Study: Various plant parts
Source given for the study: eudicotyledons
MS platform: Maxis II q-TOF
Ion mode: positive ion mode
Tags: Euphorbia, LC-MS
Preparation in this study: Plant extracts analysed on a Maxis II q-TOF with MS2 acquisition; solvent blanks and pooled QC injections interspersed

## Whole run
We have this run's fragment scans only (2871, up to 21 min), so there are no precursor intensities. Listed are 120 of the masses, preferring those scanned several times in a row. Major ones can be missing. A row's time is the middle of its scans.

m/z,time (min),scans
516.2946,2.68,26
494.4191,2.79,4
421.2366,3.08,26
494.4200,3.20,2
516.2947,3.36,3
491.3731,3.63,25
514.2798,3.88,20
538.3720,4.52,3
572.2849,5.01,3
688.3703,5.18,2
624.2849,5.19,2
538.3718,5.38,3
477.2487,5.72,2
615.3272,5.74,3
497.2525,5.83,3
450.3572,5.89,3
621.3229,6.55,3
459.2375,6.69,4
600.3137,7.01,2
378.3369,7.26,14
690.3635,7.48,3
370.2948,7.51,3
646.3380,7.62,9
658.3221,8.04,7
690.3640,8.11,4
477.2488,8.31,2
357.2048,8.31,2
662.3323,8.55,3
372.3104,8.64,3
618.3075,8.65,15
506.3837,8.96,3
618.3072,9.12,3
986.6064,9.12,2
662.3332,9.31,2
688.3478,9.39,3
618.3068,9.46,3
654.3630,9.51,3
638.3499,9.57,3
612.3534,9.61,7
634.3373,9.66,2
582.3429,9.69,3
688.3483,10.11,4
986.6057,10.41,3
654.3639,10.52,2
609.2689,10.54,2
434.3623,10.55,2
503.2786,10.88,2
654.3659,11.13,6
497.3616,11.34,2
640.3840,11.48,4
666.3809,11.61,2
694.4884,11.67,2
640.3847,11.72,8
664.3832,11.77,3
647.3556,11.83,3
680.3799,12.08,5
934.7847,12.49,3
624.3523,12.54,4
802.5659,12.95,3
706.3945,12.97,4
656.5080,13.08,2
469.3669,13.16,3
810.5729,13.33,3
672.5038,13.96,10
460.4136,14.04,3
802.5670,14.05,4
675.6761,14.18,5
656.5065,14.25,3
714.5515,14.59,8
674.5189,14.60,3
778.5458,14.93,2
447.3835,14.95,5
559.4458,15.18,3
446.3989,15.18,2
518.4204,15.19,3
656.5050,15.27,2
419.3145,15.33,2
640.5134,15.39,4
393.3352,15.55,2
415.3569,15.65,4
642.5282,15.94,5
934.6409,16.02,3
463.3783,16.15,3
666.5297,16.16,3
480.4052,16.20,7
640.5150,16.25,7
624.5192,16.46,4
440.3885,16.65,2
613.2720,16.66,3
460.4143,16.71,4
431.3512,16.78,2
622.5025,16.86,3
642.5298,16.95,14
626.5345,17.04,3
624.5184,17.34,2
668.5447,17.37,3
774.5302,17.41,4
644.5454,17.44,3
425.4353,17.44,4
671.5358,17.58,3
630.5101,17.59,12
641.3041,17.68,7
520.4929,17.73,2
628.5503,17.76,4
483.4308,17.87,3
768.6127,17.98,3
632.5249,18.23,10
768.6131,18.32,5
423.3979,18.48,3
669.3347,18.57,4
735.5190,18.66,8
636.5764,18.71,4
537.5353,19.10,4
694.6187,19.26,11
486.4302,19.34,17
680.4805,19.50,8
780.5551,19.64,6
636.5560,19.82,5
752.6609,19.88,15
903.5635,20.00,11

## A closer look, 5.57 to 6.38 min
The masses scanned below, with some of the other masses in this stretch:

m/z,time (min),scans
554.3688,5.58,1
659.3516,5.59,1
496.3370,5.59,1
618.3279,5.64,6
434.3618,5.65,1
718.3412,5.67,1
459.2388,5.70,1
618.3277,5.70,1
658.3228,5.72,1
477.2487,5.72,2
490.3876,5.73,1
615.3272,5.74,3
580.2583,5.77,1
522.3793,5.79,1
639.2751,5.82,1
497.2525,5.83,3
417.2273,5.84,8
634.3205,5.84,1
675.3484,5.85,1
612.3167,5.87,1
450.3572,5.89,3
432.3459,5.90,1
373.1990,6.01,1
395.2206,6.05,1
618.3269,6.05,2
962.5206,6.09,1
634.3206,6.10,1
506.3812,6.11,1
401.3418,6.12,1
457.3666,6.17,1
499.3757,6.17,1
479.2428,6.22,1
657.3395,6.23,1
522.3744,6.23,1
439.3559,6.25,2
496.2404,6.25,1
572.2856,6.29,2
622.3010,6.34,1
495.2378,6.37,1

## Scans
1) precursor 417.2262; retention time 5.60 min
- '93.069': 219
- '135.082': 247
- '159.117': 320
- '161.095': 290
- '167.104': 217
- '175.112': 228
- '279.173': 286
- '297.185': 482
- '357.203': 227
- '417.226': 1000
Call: Composition C24H33O6+; not identified further.
Peaks:
- 417.226 = precursor
- 357.203 = C22H29O4+ (C2H4O2 lost)
- 297.185 = C20H25O2+
- 279.173 = C20H23O+
- 175.112 = C12H15O+
- 161.095 = C11H13O+
- 159.117 = C12H15+
- 93.069 = C7H9+

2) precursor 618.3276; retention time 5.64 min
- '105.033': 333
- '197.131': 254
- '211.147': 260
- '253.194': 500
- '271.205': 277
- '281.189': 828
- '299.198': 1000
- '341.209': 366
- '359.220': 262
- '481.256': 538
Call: C33H48NO10+; most likely C33H44O10 as [M+NH4]+. No structure assigned.
Peaks:
- 481.256 = C29H37O6+
- 359.220 = C22H31O4+
- 341.209 = C22H29O3+
- 299.198 = C20H27O2+
- 281.189 = C20H25O+
- 271.205 = C19H27O+
- 253.194 = C19H25+
- 211.147 = C16H19+
- 197.131 = C15H17+
- 105.033 = C7H5O+

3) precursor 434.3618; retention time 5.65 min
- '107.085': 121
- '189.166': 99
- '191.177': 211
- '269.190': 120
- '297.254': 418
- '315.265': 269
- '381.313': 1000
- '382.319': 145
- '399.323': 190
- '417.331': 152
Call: Neutral losses: H2O + NH3 to 399.323. By mass alone: 107.085 C8H11+.

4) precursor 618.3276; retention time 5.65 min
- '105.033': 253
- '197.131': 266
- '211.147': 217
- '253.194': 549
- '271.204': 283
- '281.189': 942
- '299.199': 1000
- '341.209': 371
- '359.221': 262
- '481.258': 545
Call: C33H48NO10+; most likely C33H44O10 as [M+NH4]+. No structure assigned.
Peaks:
- 481.258 = C29H37O6+
- 359.221 = C22H31O4+
- 341.209 = C22H29O3+
- 299.199 = C20H27O2+
- 281.189 = C20H25O+
- 271.204 = C19H27O+
- 253.194 = C19H25+
- 211.147 = C16H19+
- 197.131 = C15H17+
- 105.033 = C7H5O+

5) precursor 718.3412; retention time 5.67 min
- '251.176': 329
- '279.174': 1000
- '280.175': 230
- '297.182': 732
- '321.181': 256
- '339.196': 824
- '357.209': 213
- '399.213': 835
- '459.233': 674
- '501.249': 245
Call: C37H52NO13+; most likely C37H48O13 as [M+NH4]+. No structure assigned. Likely class: Prenol lipids.
Peaks:
- 501.249 = C28H37O8+
- 459.233 = C26H35O7+
- 399.213 = C24H31O5+
- 357.209 = C15H33O9+
- 339.196 = C22H27O3+
- 297.182 = C20H25O2+
- 279.174 = C20H23O+

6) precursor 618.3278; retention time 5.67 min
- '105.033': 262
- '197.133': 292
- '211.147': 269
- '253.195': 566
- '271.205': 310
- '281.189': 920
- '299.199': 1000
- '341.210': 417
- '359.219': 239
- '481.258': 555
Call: C33H48NO10+; most likely C33H44O10 as [M+NH4]+. No structure assigned.
Peaks:
- 481.258 = C29H37O6+
- 359.219 = C22H31O4+
- 341.210 = C22H29O3+
- 299.199 = C20H27O2+
- 281.189 = C20H25O+
- 271.205 = C19H27O+
- 253.195 = C19H25+
- 211.147 = C16H19+
- 197.133 = C15H17+
- 105.033 = C7H5O+

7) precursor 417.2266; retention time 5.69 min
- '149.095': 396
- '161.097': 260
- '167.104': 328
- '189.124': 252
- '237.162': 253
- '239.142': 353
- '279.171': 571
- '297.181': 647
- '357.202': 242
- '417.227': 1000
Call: Composition C24H33O6+; not identified further.

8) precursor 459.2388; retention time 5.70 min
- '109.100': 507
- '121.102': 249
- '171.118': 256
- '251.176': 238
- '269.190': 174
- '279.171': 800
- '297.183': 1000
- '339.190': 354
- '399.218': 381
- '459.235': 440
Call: Composition C26H35O7+; not identified further.
Peaks:
- 459.235 = precursor
- 399.218 = C24H31O5+ (C2H4O2 lost)
- 297.183 = C20H25O2+
- 269.190 = C19H25O+
- 109.100 = C8H13+

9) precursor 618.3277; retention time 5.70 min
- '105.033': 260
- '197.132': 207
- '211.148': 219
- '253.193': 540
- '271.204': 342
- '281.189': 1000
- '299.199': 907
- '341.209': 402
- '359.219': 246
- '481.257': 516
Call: C33H48NO10+; most likely C33H44O10 as [M+NH4]+. No structure assigned.
Peaks:
- 481.257 = C29H37O6+
- 359.219 = C22H31O4+
- 341.209 = C22H29O3+
- 299.199 = C20H27O2+
- 281.189 = C20H25O+
- 271.204 = C19H27O+
- 253.193 = C19H25+
- 211.148 = C16H19+
- 197.132 = C15H17+
- 105.033 = C7H5O+

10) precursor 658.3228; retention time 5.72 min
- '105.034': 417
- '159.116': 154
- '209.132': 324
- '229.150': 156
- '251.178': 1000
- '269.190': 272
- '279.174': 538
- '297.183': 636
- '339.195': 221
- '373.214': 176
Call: C35H48NO11+; most likely C35H44O11 as [M+NH4]+. No structure assigned.
Peaks:
- 373.214 = C26H29O2+
- 339.195 = C22H27O3+
- 297.183 = C20H25O2+
- 279.174 = C20H23O+
- 269.190 = C19H25O+
- 251.178 = C19H23+
- 209.132 = C16H17+
- 159.116 = C12H15+
- 105.034 = C7H5O+

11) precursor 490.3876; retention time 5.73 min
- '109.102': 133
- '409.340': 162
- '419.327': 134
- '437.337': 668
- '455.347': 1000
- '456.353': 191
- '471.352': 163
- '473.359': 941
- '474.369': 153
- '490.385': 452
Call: C30H52NO4+; most likely C30H48O4 as [M+NH4]+. No structure assigned.
Peaks:
- 490.385 = precursor
- 474.369 = C30H50O4+•
- 473.359 = C30H49O4+ (NH3 lost)
- 437.337 = C30H45O2+ (2 H2O + NH3 lost)
- 419.327 = C30H43O+
- 109.102 = C8H13+

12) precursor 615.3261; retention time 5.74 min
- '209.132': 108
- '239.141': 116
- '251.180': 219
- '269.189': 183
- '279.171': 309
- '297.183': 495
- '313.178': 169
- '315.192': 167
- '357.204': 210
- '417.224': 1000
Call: Ion formula probably C33H47N2O9+. This ion alone may not settle the call.
Peaks:
- 357.204 = C22H29O4+
- 315.192 = C15H27N2O5+
- 313.178 = C20H25O3+
- 297.183 = C20H25O2+
- 269.189 = C19H25O+
- 251.180 = C19H23+
- 239.141 = C17H19O+
- 209.132 = C16H17+

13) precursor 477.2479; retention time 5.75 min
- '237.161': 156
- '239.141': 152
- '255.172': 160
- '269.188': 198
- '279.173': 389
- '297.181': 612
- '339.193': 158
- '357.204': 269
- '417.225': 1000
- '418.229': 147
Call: C26H37O8+; most likely C26H36O8 as [M+H]+. No structure assigned. Likely class: Prenol lipids.
Peaks:
- 417.225 = C24H33O6+ (C2H4O2 lost)
- 357.204 = C22H29O4+
- 339.193 = C22H27O3+
- 279.173 = C20H23O+
- 269.188 = C19H25O+
- 255.172 = C18H23O+
- 239.141 = C17H19O+

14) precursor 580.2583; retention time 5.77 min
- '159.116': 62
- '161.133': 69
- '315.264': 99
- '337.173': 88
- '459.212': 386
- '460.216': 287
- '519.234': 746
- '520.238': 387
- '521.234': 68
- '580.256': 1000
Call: Neutral losses: C2H4O2 to 520.238. By mass alone: 159.116 C12H15+.

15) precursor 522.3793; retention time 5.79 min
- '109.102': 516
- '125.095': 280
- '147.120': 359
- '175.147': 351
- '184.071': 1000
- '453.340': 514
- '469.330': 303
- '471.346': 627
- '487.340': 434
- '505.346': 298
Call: Neutral losses: H2O + NH3 to 487.340.

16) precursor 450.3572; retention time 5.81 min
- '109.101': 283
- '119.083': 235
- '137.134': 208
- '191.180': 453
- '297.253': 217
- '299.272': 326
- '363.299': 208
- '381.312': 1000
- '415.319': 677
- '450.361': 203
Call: C27H48NO4+; most likely C27H44O4 as [M+NH4]+. No structure assigned.

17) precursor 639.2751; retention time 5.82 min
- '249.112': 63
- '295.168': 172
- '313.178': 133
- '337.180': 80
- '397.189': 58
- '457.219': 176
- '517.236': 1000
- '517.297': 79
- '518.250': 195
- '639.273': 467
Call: Ion formula probably C33H44NaO11+.
Peaks:
- 639.273 = precursor
- 518.250 = C28H38O9+•
- 517.236 = C26H38NaO9+
- 337.180 = C22H25O3+
- 295.168 = C20H23O2+
- 249.112 = C14H17O4+

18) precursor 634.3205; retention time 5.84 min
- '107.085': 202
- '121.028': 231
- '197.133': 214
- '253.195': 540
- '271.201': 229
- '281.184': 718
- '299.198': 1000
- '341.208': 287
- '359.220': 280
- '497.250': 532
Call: Ion formula probably C33H48NO11+.
Peaks:
- 497.250 = C29H37O7+
- 359.220 = C22H31O4+
- 341.208 = C22H29O3+
- 299.198 = C20H27O2+
- 253.195 = C19H25+
- 197.133 = C15H17+
- 121.028 = C7H5O2+
- 107.085 = C8H11+

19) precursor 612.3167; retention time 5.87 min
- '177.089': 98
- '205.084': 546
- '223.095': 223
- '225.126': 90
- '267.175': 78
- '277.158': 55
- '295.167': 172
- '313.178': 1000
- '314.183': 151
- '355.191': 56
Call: Ion formula probably C34H46NO9+.
Ranked candidates for C34H42O9 [M+NH4]+:
- CC=C(C)C(=O)OC1C(O)C(C)=CC23OC2(CC(C)C3OC(=O)c2ccccc2)C(=O)C(C)C(OC(C)=O)C2C1C2(C)C 15%
- CC=C(C)C(=O)OC1C(C)CC23OC12C=C(C)C(O)C(OC(=O)c1ccccc1)C1C(C(OC(C)=O)C(C)C3=O)C1(C)C 3%
- something else 82%
Peaks:
- 313.178 = C20H25O3+
- 295.167 = C20H23O2+
- 277.158 = C20H21O+
- 267.175 = C19H23O+
- 225.126 = C16H17O+
- 223.095 = C12H15O4+
- 205.084 = C12H13O3+
- 177.089 = C11H13O2+

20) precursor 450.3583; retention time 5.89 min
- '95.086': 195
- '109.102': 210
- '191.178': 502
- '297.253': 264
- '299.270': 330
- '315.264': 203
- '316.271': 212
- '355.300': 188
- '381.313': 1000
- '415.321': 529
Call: Ion formula probably C27H48NO4+.

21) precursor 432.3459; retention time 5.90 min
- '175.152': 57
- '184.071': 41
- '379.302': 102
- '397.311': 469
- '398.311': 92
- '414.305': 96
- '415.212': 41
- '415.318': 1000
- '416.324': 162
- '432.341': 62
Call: Ion formula probably C27H46NO3+. This ion alone may not settle the call.
Peaks:
- 432.341 = precursor
- 415.318 = C27H43O3+ (NH3 lost)
- 397.311 = C27H41O2+ (H2O + NH3 lost)

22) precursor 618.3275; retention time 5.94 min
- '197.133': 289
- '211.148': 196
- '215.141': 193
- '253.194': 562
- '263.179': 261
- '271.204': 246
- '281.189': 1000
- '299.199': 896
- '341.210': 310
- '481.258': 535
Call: C33H48NO10+; most likely C33H44O10 as [M+NH4]+. No structure assigned.
Peaks:
- 481.258 = C29H37O6+
- 341.210 = C22H29O3+
- 299.199 = C20H27O2+
- 281.189 = C20H25O+
- 271.204 = C19H27O+
- 263.179 = C20H23+
- 253.194 = C19H25+
- 211.148 = C16H19+
- 197.133 = C15H17+

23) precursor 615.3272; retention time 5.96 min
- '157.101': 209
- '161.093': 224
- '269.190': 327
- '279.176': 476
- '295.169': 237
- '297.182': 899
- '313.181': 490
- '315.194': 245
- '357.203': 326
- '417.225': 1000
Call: Ion formula probably C33H47N2O9+. This ion alone may not settle the call.
Peaks:
- 417.225 = C24H33O6+
- 357.203 = C22H29O4+
- 315.194 = C20H27O3+
- 297.182 = C20H25O2+
- 295.169 = C20H23O2+
- 269.190 = C19H25O+
- 157.101 = C12H13+

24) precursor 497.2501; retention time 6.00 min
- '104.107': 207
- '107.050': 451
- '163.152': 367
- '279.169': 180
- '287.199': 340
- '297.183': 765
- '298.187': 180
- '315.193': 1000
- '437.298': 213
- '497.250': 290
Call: Ion formula probably C29H37O7+. This scan alone may not settle the call.
Peaks:
- 497.250 = precursor
- 315.193 = C20H27O3+
- 297.183 = C20H25O2+
- 287.199 = C19H27O2+
- 107.050 = C7H7O+

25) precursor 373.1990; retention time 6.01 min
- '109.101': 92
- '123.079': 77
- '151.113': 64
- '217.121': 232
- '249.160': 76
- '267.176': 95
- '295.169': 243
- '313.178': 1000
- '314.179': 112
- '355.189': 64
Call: Ion formula probably C22H29O5+.
Peaks:
- 355.189 = C22H27O4+ (H2O lost)
- 313.178 = C20H25O3+ (C2H4O2 lost)
- 295.169 = C20H23O2+ (C2H6O3 lost)
- 217.121 = C14H17O2+
- 123.079 = C8H11O+
- 109.101 = C8H13+

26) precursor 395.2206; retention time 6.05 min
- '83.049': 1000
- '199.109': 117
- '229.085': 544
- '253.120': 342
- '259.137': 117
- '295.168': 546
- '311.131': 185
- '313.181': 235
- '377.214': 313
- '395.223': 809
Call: Ion formula probably C25H31O4+.
Peaks:
- 395.223 = precursor
- 313.181 = C20H25O3+ (C5H6O lost)
- 295.168 = C20H23O2+
- 253.120 = C17H17O2+
- 229.085 = C14H13O3+
- 83.049 = C5H7O+

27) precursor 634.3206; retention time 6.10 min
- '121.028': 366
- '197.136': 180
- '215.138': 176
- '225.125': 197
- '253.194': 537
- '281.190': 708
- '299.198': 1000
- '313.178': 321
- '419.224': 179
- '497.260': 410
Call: Ion formula probably C33H48NO11+.
Peaks:
- 497.260 = C25H39NO9+•
- 419.224 = C20H35O9+
- 313.178 = C20H25O3+
- 299.198 = C20H27O2+
- 281.190 = C20H25O+
- 253.194 = C19H25+
- 225.125 = C16H17O+
- 121.028 = C7H5O2+

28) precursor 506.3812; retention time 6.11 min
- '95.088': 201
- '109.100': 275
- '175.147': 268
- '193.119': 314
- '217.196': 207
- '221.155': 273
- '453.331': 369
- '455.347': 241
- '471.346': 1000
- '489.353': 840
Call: Ion formula probably C30H52NO5+.
Peaks:
- 489.353 = C30H49O5+ (NH3 lost)
- 471.346 = C30H47O4+ (H2O + NH3 lost)
- 217.196 = C16H25+
- 175.147 = C13H19+

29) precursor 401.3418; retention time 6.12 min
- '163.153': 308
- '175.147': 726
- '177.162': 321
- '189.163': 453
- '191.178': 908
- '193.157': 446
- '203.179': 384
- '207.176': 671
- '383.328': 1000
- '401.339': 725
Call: Ion formula probably C27H45O2+. This ion alone may not settle the call.
Peaks:
- 401.339 = precursor
- 383.328 = C27H43O+ (H2O lost)
- 203.179 = C15H23+
- 193.157 = C13H21O+
- 191.178 = C14H23+
- 189.163 = C14H21+
- 177.162 = C13H21+
- 175.147 = C13H19+

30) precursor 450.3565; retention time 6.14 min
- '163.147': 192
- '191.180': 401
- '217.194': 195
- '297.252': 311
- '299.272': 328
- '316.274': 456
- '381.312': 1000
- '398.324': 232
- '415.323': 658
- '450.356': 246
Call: Composition C27H48NO4+; not identified further. This scan alone may not settle the call.

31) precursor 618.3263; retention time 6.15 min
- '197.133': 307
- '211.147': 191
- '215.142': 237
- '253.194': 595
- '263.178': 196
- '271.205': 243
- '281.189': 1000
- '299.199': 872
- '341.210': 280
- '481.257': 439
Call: C33H48NO10+; most likely C33H44O10 as [M+NH4]+. No structure assigned.
Peaks:
- 481.257 = C29H37O6+
- 341.210 = C22H29O3+
- 299.199 = C20H27O2+
- 281.189 = C20H25O+
- 271.205 = C19H27O+
- 263.178 = C20H23+
- 253.194 = C19H25+
- 215.142 = C15H19O+
- 211.147 = C16H19+
- 197.133 = C15H17+

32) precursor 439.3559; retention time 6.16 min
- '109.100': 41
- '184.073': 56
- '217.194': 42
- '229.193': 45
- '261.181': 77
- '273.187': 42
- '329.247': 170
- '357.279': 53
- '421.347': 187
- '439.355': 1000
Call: By mass alone: 109.100 C8H13+.

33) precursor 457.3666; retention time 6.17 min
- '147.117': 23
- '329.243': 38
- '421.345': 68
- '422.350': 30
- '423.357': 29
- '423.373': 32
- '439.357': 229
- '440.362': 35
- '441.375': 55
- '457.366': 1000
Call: C30H49O3+; most likely C30H48O3 as [M+H]+. No structure assigned. This scan alone may not settle the call.
Peaks:
- 457.366 = precursor
- 439.357 = C30H47O2+ (H2O lost)
- 421.345 = C30H45O+ (2 H2O lost)
- 147.117 = C11H15+

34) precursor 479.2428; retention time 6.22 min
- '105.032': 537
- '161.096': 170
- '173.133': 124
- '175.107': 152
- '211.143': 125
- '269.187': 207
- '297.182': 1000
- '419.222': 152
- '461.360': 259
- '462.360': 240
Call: Ion formula probably C29H35O6+. May be an in-source fragment. Much of the strong signal is not assigned to this ion.

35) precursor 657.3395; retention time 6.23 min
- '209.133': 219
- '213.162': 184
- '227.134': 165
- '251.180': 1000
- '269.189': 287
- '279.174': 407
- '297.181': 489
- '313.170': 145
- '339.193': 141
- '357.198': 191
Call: Ion formula probably C35H49N2O10+. This ion alone may not settle the call.
Peaks:
- 339.193 = C22H27O3+
- 313.170 = C22H21N2+
- 297.181 = C15H25N2O4+
- 279.174 = C20H23O+
- 269.189 = C19H25O+
- 213.162 = C16H21+
- 209.133 = C16H17+

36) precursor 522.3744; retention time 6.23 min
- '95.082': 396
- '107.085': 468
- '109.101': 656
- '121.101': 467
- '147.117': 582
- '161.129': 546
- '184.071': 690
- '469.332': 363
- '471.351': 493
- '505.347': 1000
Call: Neutral losses: NH3 to 505.347. By mass alone: 109.101 C8H13+, 107.085 C8H11+.

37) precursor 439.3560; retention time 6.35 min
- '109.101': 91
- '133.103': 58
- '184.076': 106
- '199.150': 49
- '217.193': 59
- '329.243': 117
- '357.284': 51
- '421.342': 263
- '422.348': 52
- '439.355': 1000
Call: By mass alone: 109.101 C8H13+.

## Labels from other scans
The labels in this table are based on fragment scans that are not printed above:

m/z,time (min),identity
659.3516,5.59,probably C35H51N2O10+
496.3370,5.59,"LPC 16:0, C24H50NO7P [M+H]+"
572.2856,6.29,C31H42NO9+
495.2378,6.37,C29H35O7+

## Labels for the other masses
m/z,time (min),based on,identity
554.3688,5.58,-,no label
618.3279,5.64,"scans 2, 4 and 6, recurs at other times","probably C33H44O10 [M+NH4]+ (perhaps background, or a peak's tail)"
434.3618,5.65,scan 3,no label
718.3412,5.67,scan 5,probably C37H48O13 [M+NH4]+
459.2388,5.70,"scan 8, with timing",probably [M+H-H2O]+ of the molecule that gives 477.2487 (C26H36O8)
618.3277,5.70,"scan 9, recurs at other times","probably C33H44O10 [M+NH4]+ (perhaps background, or a peak's tail)"
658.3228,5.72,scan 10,probably C35H44O11 [M+NH4]+
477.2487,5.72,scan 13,probably C26H36O8 [M+H]+
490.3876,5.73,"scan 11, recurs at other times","probably C30H48O4 [M+NH4]+ (perhaps background, or a peak's tail)"
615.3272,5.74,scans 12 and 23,tentatively C33H47N2O9+
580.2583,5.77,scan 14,no label
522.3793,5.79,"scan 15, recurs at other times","no label (perhaps background, or a peak's tail)"
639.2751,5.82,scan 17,tentatively C33H44NaO11+
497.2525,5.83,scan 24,tentatively C29H37O7+
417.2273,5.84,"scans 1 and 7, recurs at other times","C24H33O6+ (perhaps background, or a peak's tail)"
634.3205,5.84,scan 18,tentatively C33H48NO11+
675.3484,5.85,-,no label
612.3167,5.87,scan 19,tentatively C34H46NO9+
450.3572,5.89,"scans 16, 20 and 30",probably C27H44O4 [M+NH4]+
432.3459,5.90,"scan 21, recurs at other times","tentatively C27H46NO3+ (perhaps background, or a peak's tail)"
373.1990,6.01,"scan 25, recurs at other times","tentatively C22H29O5+ (perhaps background, or a peak's tail)"
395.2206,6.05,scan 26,tentatively C25H31O4+
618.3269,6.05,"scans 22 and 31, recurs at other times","probably C33H44O10 [M+NH4]+ (perhaps background, or a peak's tail)"
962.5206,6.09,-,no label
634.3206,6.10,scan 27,tentatively C33H48NO11+
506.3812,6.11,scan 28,tentatively C30H52NO5+
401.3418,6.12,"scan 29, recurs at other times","tentatively C27H45O2+ (perhaps background, or a peak's tail)"
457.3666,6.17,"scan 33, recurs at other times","probably C30H48O3 [M+H]+ (perhaps background, or a peak's tail)"
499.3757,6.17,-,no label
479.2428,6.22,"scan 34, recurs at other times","tentatively C29H35O6+ (the spectrum may be mixed) (perhaps background, or a peak's tail)"
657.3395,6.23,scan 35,tentatively C35H49N2O10+
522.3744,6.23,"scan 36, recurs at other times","no label (perhaps background, or a peak's tail)"
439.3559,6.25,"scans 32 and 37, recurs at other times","no label (perhaps background, or a peak's tail)"
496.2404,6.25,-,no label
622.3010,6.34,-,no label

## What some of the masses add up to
- At 5.72 min, 2 masses probably come from one molecule, C26H36O8: 477.2487 [M+H]+ and 459.2388 [M+H-H2O]+.